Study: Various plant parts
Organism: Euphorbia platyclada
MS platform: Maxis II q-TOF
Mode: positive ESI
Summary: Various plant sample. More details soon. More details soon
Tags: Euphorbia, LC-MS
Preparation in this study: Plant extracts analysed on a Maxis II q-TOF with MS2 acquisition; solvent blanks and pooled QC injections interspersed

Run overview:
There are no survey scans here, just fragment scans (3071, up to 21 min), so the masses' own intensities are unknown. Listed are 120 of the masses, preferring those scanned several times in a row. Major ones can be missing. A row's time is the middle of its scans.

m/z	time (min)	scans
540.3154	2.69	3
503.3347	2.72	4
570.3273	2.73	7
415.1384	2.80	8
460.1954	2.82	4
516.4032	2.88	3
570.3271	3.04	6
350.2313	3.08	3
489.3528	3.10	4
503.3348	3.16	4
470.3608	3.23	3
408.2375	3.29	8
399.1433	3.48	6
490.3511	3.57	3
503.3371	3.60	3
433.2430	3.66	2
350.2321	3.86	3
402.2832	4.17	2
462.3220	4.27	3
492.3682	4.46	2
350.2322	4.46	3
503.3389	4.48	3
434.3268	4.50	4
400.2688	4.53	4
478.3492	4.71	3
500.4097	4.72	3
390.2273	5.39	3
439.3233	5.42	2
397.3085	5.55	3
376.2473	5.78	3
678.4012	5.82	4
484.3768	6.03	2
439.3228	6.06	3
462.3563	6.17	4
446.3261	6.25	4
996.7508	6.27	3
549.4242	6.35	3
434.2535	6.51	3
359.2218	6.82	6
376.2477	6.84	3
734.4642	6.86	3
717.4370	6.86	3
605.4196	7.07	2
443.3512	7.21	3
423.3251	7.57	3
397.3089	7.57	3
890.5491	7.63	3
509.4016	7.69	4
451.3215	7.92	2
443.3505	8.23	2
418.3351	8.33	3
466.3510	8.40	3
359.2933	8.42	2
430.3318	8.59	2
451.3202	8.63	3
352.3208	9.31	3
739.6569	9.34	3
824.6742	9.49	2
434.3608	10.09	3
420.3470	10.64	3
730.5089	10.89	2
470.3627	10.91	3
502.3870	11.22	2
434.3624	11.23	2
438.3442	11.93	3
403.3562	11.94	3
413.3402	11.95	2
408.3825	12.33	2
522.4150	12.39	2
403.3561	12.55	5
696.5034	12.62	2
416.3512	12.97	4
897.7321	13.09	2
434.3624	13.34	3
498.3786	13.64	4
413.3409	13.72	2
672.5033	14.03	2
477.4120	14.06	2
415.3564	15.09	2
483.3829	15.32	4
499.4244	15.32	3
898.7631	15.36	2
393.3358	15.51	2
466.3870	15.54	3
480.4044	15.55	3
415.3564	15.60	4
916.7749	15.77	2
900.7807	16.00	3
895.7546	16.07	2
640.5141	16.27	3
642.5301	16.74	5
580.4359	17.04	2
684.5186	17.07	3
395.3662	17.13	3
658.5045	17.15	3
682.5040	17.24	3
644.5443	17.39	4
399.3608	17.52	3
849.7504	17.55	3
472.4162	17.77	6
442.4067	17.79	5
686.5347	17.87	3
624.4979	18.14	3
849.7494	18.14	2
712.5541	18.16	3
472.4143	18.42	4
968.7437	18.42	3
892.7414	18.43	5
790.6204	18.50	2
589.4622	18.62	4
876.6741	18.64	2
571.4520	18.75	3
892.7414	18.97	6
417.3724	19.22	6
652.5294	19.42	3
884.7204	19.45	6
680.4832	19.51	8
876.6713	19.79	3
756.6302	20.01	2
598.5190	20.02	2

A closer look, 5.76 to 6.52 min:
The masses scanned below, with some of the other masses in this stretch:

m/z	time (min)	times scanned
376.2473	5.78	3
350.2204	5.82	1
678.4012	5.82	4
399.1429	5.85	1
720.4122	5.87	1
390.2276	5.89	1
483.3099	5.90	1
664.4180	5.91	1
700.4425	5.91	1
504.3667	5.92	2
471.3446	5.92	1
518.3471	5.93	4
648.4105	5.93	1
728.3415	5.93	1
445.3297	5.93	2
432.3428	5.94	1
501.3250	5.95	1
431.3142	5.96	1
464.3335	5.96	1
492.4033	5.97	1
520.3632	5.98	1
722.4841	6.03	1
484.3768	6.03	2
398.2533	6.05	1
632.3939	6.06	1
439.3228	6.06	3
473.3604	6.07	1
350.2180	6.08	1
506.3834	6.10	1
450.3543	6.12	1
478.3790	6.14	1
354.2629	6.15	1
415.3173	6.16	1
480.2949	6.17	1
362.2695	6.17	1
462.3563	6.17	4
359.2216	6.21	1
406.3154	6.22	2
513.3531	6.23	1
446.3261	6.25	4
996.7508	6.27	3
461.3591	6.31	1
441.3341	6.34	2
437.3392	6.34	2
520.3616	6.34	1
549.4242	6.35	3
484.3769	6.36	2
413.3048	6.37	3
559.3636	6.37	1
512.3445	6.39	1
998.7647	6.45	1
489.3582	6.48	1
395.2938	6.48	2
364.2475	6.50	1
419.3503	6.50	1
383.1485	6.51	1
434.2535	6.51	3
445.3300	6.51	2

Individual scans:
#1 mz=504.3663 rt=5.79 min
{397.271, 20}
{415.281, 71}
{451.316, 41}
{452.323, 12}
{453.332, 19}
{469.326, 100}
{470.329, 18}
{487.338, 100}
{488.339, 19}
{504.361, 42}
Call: Likely formula C30H46O5 ([M+NH4]+, ion C30H50NO5+). (p = 0.93).
Fragment ions:
  415.281 C26H39O4+ loss of C4H11NO
  451.316 C30H43O3+ loss of 2 H2O + NH3
  469.326 C30H45O4+ loss of H2O + NH3
  487.338 C30H47O5+ loss of NH3
  504.361 C30H50NO5+ precursor

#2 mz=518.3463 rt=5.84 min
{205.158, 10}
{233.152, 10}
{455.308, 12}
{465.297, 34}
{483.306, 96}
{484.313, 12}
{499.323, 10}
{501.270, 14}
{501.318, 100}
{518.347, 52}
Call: Likely formula C30H44O6 ([M+NH4]+, ion C30H48NO6+). (p = 0.90).
Fragment ions:
  205.158 C14H21O+
  233.152 C15H21O2+
  465.297 C30H41O4+ loss of 2 H2O + NH3
  483.306 C30H43O5+ loss of H2O + NH3
  501.318 C30H45O6+ loss of NH3
  518.347 C30H48NO6+ precursor

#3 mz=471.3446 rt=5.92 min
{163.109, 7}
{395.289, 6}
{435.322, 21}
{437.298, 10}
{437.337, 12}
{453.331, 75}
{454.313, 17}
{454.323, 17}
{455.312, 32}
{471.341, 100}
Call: Best ion formula, uncertain: C30H47O4+. (p = 0.81).
Fragment ions:
  395.289 C27H39O2+ loss of C3H8O2
  435.322 C30H43O2+ loss of 2 H2O
  453.331 C30H45O3+ loss of H2O
  455.312 C29H43O4+ loss of CH4
  471.341 C30H47O4+ precursor

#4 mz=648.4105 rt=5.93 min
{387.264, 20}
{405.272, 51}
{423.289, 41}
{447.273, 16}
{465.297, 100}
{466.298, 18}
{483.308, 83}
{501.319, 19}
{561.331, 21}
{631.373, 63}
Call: Best ion formula, uncertain: C36H58NO9+. (p = 0.54).
Fragment ions:
  423.289 C28H39O3+
  447.273 C26H39O6+
  483.308 C30H43O5+
  501.319 C30H45O6+

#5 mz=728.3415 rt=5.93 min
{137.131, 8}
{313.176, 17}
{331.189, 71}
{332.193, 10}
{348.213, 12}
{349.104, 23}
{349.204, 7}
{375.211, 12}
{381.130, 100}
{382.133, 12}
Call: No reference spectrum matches. No confident formula.

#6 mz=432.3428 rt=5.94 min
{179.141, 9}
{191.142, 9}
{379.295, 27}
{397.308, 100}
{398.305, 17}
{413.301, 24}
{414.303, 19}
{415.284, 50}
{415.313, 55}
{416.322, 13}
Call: Best ion formula, uncertain: C27H46NO3+. Another ion of the same compound would help confirm this.

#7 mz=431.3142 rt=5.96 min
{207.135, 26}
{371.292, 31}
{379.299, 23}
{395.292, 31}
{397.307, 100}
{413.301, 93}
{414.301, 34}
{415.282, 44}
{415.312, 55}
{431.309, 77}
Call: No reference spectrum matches. Candidate ion formulas, none certain: C22H43N2O6+, score 0.45. Mass differences fit H2O to 413.301, 2 H2O to 395.292, C2H4O2 to 371.292.

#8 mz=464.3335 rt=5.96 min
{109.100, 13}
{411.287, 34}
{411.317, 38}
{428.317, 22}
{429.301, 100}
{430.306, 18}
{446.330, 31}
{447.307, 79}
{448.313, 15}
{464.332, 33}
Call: Ion formula C27H46NO5+; adduct and structure open. This scan alone may not settle the call. (p = 0.97).
Fragment ions:
  109.100 C8H13+
  411.287 C27H39O3+ loss of 2 H2O + NH3
  428.317 C27H42NO3+ loss of 2 H2O
  429.301 C27H41O4+ loss of H2O + NH3
  446.330 C27H44NO4+ loss of H2O
  447.307 C27H43O5+ loss of NH3
  464.332 C27H46NO5+ precursor

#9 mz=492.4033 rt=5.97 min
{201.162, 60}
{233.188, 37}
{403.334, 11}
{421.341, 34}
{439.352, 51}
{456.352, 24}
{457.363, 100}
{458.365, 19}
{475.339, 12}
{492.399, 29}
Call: Likely formula C30H50O4 ([M+NH4]+, ion C30H54NO4+). (p = 0.81).
Ranked candidates for C30H50O4 [M+NH4]+:
  eichlerianic acid, C=C(C)C1CCC2(C)C(CCC3C(C4(C)CCC(C(C)(C)O)O4)CCC32C)C1(C)CCC(=O)O 5%
  Bryodulcosigenin, CC(CCC(O)C(C)(C)O)C1CCC2(C)C3CC=C4C(CCC(O)C4(C)C)C3(C)C(=O)CC12C 4%
  Soyasapogenol A, CC1(C)CC2C3=CCC4C5(C)CCC(O)C(C)(CO)C5CCC4(C)C3(C)CCC2(C)C(O)C1O 4%
  something else 87%
Fragment ions:
  201.162 C15H21+
  233.188 C16H25O+
  403.334 C30H43+
  421.341 C30H45O+
  439.352 C30H47O2+ loss of 2 H2O + NH3
  457.363 C30H49O3+ loss of H2O + NH3
  492.399 C30H54NO4+ precursor

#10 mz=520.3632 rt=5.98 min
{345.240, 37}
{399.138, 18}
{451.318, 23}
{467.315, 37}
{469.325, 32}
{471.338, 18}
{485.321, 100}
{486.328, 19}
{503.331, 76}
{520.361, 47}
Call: Likely formula C30H46O6 ([M+NH4]+, ion C30H50NO6+). (p = 0.90).
Fragment ions:
  345.240 C22H33O3+
  467.315 C30H43O4+ loss of 2 H2O + NH3
  485.321 C30H45O5+ loss of H2O + NH3
  503.331 C30H47O6+ loss of NH3
  520.361 C30H50NO6+ precursor

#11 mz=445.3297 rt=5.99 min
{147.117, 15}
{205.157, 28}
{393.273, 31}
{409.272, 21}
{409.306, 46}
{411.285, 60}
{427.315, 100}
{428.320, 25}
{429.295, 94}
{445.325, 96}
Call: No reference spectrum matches. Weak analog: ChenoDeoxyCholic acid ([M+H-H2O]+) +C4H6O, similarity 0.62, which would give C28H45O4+. Candidate ion formulas, none certain: C23H45N2O6+, score 0.46; C26H46NaO4+, score 0.15. Mass differences fit H2O to 427.315, 2 H2O to 409.306.

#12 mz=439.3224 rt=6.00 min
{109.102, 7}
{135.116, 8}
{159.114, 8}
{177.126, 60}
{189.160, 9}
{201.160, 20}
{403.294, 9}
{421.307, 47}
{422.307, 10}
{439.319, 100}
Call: Best ion formula, uncertain: C29H43O3+. Possibly formed in the source. (p = 0.73).
Fragment ions:
  109.102 C8H13+
  135.116 C10H15+
  177.126 C12H17O+
  403.294 C29H39O+ loss of 2 H2O
  421.307 C29H41O2+ loss of H2O
  439.319 C29H43O3+ precursor

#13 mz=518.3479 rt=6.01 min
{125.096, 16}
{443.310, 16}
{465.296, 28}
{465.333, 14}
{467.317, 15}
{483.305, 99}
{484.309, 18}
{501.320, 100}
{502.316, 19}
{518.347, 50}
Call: Likely formula C30H44O6 ([M+NH4]+, ion C30H48NO6+). (p = 0.91).
Fragment ions:
  125.096 C8H13O+
  443.310 C28H43O4+ loss of C2H5NO2
  465.296 C30H41O4+ loss of 2 H2O + NH3
  483.305 C30H43O5+ loss of H2O + NH3
  501.320 C30H45O6+ loss of NH3
  502.316 C29H44NO6+ loss of CH4
  518.347 C30H48NO6+ precursor

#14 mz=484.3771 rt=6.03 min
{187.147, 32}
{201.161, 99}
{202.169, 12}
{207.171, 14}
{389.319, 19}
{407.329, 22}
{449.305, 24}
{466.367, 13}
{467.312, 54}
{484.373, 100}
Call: Ion formula C31H50NO3+; adduct and structure open. (p = 0.94).
Fragment ions:
  187.147 C14H19+
  201.161 C15H21+
  389.319 C29H41+
  407.329 C29H43O+ loss of C2H7NO2
  466.367 C31H48NO2+ loss of H2O
  484.373 C31H50NO3+ precursor

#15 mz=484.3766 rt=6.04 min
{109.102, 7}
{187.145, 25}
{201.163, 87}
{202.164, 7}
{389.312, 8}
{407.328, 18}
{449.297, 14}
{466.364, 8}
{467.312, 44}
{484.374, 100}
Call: Best ion formula, uncertain: C31H50NO3+. Another ion of the same compound would help confirm this. (p = 0.54).
Fragment ions:
  109.102 C8H13+
  201.163 C15H21+
  407.328 C29H43O+ loss of C2H7NO2
  466.364 C31H48NO2+ loss of H2O
  484.374 C31H50NO3+ precursor

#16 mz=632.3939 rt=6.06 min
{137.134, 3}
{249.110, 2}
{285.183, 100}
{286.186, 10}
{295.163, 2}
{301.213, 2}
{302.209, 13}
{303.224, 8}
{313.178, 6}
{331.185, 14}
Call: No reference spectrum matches. Candidate ion formulas, none certain: C32H59NO9P+, score 0.10.

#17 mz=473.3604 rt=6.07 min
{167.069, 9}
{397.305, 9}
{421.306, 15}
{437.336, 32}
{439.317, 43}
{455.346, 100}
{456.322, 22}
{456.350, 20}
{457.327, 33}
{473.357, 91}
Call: Best ion formula, uncertain: C30H49O4+. (p = 0.79).
Fragment ions:
  167.069 C9H11O3+
  397.305 C27H41O2+ loss of C3H8O2
  421.306 C29H41O2+
  437.336 C30H45O2+ loss of 2 H2O
  439.317 C29H43O3+
  455.346 C30H47O3+ loss of H2O
  457.327 C29H45O4+ loss of CH4
  473.357 C30H49O4+ precursor

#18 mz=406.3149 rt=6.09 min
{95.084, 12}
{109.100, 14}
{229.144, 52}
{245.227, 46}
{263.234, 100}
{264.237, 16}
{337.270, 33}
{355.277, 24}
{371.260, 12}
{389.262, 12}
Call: Likely formula C21H40O6 ([M+NH4]+, ion C21H44NO6+). (p = 0.96).
Fragment ions:
  95.084 C7H11+
  109.100 C8H13+
  245.227 C18H29+
  263.234 C18H31O+

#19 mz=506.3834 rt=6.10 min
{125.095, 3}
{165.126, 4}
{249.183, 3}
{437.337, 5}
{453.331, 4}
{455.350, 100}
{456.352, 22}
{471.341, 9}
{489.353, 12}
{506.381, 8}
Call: Likely formula C30H48O5 ([M+NH4]+, ion C30H52NO5+).

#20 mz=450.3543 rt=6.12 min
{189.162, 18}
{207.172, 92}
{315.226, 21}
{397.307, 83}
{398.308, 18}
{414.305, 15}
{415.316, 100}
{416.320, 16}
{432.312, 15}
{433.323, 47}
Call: Likely formula C27H44O4 ([M+NH4]+, ion C27H48NO4+). (p = 0.93).
Fragment ions:
  207.172 C14H23O+
  397.307 C27H41O2+ loss of 2 H2O + NH3
  415.316 C27H43O3+ loss of H2O + NH3

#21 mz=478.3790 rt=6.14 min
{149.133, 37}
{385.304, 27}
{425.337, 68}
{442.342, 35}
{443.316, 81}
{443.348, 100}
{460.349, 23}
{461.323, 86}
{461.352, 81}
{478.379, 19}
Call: Best ion formula, uncertain: C29H50NO4+. The selected precursor is its M+2 isotope peak.

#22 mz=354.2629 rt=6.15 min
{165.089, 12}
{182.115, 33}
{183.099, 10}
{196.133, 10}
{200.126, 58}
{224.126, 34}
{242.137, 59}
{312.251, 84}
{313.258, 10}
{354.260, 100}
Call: Ion formula C20H36NO4+; adduct and structure open. (p = 1.00).
Fragment ions:
  165.089 C10H13O2+
  183.099 C10H15O3+
  196.133 C11H18NO2+
  200.126 C10H18NO3+
  224.126 C12H18NO3+
  242.137 C12H20NO4+
  312.251 C18H34NO3+ loss of C2H2O
  354.260 C20H36NO4+ precursor

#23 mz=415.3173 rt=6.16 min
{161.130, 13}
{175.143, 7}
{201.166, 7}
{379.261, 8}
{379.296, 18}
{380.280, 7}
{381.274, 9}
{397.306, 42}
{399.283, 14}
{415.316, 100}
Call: Ion formula C27H43O3+; adduct and structure open. This scan alone may not settle the call. (p = 0.97).
Fragment ions:
  379.296 C27H39O+ loss of 2 H2O
  381.274 C26H37O2+
  397.306 C27H41O2+ loss of H2O
  415.316 C27H43O3+ precursor

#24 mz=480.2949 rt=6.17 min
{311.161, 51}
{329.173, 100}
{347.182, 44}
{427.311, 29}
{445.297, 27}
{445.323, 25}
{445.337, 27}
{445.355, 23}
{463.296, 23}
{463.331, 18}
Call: Best ion formula, uncertain: C26H42NO7+. Much of the strong signal is not assigned to this ion.

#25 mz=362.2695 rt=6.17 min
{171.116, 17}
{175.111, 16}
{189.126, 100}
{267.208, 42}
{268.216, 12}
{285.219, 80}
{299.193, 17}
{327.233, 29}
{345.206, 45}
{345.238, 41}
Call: Ion formula C22H36NO3+; adduct and structure open. (p = 0.94).
Fragment ions:
  171.116 C13H15+
  175.111 C12H15O+
  189.126 C13H17O+
  267.208 C20H27+
  285.219 C20H29O+ loss of C2H7NO2
  327.233 C22H31O2+ loss of H2O + NH3

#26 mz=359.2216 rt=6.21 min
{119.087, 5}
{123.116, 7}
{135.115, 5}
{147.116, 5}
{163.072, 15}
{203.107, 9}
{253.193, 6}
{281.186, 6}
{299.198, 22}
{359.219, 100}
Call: Likely formula C22H30O4 ([M+H]+, ion C22H31O4+). (p = 0.84).
Ranked candidates:
  CC(=O)OC1CC2C(C)C3=CC(=O)OC3=CC2C2(C)CCCC(C)(C)C12 as [M+H]+ 10%
  CC(=O)OC1CCC2(C)C3CC4OC(=O)C(C)=C4C=C3CCC2C1(C)C as [M+H]+ 5%
  CC(=O)OCC1(C)CCCC2(C)C3CC4(O)OC(=O)C=C4C(C)C3CCC12 as [M+H-H2O]+ 3%
  something else 82%
Fragment ions:
  119.087 C9H11+
  123.116 C9H15+
  135.115 C10H15+
  147.116 C11H15+
  203.107 C13H15O2+
  253.193 C19H25+
  299.198 C20H27O2+ loss of C2H4O2
  359.219 C22H31O4+ precursor

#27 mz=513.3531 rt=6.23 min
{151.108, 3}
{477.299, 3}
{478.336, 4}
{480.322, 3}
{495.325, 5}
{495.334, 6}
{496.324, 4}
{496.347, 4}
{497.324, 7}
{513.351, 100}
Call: Best ion formula, uncertain: C30H50NaO5+. Another ion of the same compound would help confirm this.

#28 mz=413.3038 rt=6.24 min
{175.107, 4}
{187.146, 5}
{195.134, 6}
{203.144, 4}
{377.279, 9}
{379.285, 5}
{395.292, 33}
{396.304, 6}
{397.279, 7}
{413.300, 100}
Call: Best ion formula, uncertain: C27H41O3+.

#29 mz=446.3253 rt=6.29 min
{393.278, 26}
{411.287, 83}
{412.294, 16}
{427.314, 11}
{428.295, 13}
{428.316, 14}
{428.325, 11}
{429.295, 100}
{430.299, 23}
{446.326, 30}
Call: Best ion formula, uncertain: C27H44NO4+. (p = 0.85).
Fragment ions:
  393.278 C27H37O2+ loss of 2 H2O + NH3
  411.287 C27H39O3+ loss of H2O + NH3
  428.316 C27H42NO3+ loss of H2O
  429.295 C27H41O4+ loss of NH3
  446.326 C27H44NO4+ precursor

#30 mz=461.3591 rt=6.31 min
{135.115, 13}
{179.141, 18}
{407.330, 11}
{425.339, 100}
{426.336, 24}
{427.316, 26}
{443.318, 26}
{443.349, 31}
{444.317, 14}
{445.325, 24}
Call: Best ion formula, uncertain: C29H49O4+. Another ion of the same compound would help confirm this. (p = 0.61).
Fragment ions:
  135.115 C10H15+
  179.141 C12H19O+
  407.330 C29H43O+ loss of 3 H2O
  425.339 C29H45O2+ loss of 2 H2O
  427.316 C28H43O3+
  443.349 C29H47O3+ loss of H2O
  445.325 C28H45O4+ loss of CH4

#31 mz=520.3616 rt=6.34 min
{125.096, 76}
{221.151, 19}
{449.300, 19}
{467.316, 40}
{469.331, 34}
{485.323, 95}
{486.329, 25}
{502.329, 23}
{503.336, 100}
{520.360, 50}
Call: Best ion formula, uncertain: C30H50NO6+. (p = 0.57).
Ranked candidates for C30H46O6 [M+NH4]+:
  ilexgeninA, CC1CCC2(C(=O)O)CCC3(C)C(=CCC4C5(C)CCC(O)C(C)(C(=O)O)C5CCC43C)C2C1(C)O 13%
  1-Hydroxy-2-oxopomolic acid, CC1CCC2(C(=O)O)CCC3(C)C(=CCC4C5(C)C(O)C(=O)C(O)C(C)(C)C5CCC43C)C2C1(C)O 3%
  something else 84%
Fragment ions:
  125.096 C8H13O+
  221.151 C14H21O2+
  449.300 C30H41O3+
  467.316 C30H43O4+ loss of 2 H2O + NH3
  485.323 C30H45O5+ loss of H2O + NH3
  503.336 C30H47O6+ loss of NH3
  520.360 C30H50NO6+ precursor

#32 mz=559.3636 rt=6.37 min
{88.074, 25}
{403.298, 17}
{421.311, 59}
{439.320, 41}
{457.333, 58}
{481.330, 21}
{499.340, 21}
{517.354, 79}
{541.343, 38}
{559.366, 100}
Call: Best ion formula, uncertain: C33H51O7+. (p = 0.58).
Fragment ions:
  439.320 C29H43O3+
  457.333 C29H45O4+
  481.330 C31H45O4+ loss of C2H6O3
  499.340 C31H47O5+ loss of C2H4O2
  517.354 C31H49O6+ loss of C2H2O
  559.366 C33H51O7+ precursor

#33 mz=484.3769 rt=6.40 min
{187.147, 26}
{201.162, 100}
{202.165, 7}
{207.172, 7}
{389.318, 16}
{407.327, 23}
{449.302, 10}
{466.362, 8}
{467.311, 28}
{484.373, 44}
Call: Ion formula C31H50NO3+; adduct and structure open. (p = 0.94).
Fragment ions:
  187.147 C14H19+
  201.162 C15H21+
  207.172 C14H23O+
  389.318 C29H41+
  407.327 C29H43O+ loss of C2H7NO2
  466.362 C31H48NO2+ loss of H2O
  484.373 C31H50NO3+ precursor

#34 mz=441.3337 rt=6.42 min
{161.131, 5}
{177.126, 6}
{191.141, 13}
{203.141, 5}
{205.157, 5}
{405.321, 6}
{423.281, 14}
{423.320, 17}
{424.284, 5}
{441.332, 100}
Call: Best ion formula, uncertain: C29H45O3+. This scan alone may not settle the call. (p = 0.84).
Fragment ions:
  177.126 C12H17O+
  191.141 C13H19O+
  203.141 C14H19O+
  205.157 C14H21O+
  441.332 C29H45O3+ precursor

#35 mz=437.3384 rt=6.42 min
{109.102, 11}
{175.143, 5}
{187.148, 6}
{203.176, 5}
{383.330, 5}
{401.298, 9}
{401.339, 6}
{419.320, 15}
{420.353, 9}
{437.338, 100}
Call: Best ion formula, uncertain: C30H45O2+. Another ion of the same compound would help confirm this.

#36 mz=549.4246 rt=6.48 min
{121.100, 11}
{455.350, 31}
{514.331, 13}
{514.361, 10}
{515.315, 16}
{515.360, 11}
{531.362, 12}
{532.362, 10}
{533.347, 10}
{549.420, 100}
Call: Best ion formula, uncertain: C32H57N2O5+. Another ion of the same compound would help confirm this. (p = 0.80)

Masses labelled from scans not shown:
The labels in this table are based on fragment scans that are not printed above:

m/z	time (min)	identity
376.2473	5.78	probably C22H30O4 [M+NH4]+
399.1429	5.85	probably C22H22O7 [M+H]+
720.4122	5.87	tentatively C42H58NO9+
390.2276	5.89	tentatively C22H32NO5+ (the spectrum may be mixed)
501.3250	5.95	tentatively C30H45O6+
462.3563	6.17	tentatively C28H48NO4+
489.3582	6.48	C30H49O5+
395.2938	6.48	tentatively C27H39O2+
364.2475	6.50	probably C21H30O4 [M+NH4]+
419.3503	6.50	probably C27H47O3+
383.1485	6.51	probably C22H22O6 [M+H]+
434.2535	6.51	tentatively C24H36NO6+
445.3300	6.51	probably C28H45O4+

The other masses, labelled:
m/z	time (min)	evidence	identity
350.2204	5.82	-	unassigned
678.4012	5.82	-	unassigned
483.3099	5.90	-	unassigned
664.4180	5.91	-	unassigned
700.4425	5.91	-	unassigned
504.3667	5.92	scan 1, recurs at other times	probably C30H46O5 [M+NH4]+ (perhaps background, or a peak's tail)
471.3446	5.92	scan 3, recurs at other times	tentatively C30H47O4+ (perhaps background, or a peak's tail)
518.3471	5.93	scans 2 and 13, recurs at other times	probably C30H44O6 [M+NH4]+ (perhaps background, or a peak's tail)
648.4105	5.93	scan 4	tentatively C36H58NO9+
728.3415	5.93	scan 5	unassigned
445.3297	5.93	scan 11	unassigned
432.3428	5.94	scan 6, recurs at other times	tentatively C27H46NO3+ (perhaps background, or a peak's tail)
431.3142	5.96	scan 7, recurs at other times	unassigned (perhaps background, or a peak's tail)
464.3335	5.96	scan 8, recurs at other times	probably C27H46NO5+ (perhaps background, or a peak's tail)
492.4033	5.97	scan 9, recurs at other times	probably C30H50O4 [M+NH4]+ (perhaps background, or a peak's tail)
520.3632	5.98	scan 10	probably C30H46O6 [M+NH4]+
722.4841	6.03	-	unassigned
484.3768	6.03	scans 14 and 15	C31H50NO3+
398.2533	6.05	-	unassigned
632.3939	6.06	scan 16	unassigned
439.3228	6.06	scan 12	tentatively C29H43O3+
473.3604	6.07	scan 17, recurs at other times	tentatively C30H49O4+ (perhaps background, or a peak's tail)
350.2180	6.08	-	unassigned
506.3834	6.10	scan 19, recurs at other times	probably C30H48O5 [M+NH4]+ (perhaps background, or a peak's tail)
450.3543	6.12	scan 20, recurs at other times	probably C27H44O4 [M+NH4]+ (perhaps background, or a peak's tail)
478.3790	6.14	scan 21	perhaps an isotope peak of C29H50NO4+
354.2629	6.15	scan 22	C20H36NO4+
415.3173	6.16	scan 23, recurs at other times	probably C27H43O3+ (perhaps background, or a peak's tail)
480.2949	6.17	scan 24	tentatively C26H42NO7+ (the spectrum may be mixed)
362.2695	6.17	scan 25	C22H36NO3+
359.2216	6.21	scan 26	probably C22H30O4 [M+H]+
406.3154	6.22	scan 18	probably C21H40O6 [M+NH4]+
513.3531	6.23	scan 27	tentatively C30H50NaO5+
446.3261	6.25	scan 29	tentatively C27H44NO4+
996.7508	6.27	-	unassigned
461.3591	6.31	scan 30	tentatively C29H49O4+
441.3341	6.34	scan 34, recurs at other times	tentatively C29H45O3+ (perhaps background, or a peak's tail)
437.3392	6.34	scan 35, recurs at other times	tentatively C30H45O2+ (perhaps background, or a peak's tail)
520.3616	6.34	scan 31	tentatively C30H50NO6+
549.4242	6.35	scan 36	tentatively C32H57N2O5+
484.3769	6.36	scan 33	C31H50NO3+
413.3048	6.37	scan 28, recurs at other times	tentatively C27H41O3+ (perhaps background, or a peak's tail)
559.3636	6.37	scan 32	tentatively C33H51O7+
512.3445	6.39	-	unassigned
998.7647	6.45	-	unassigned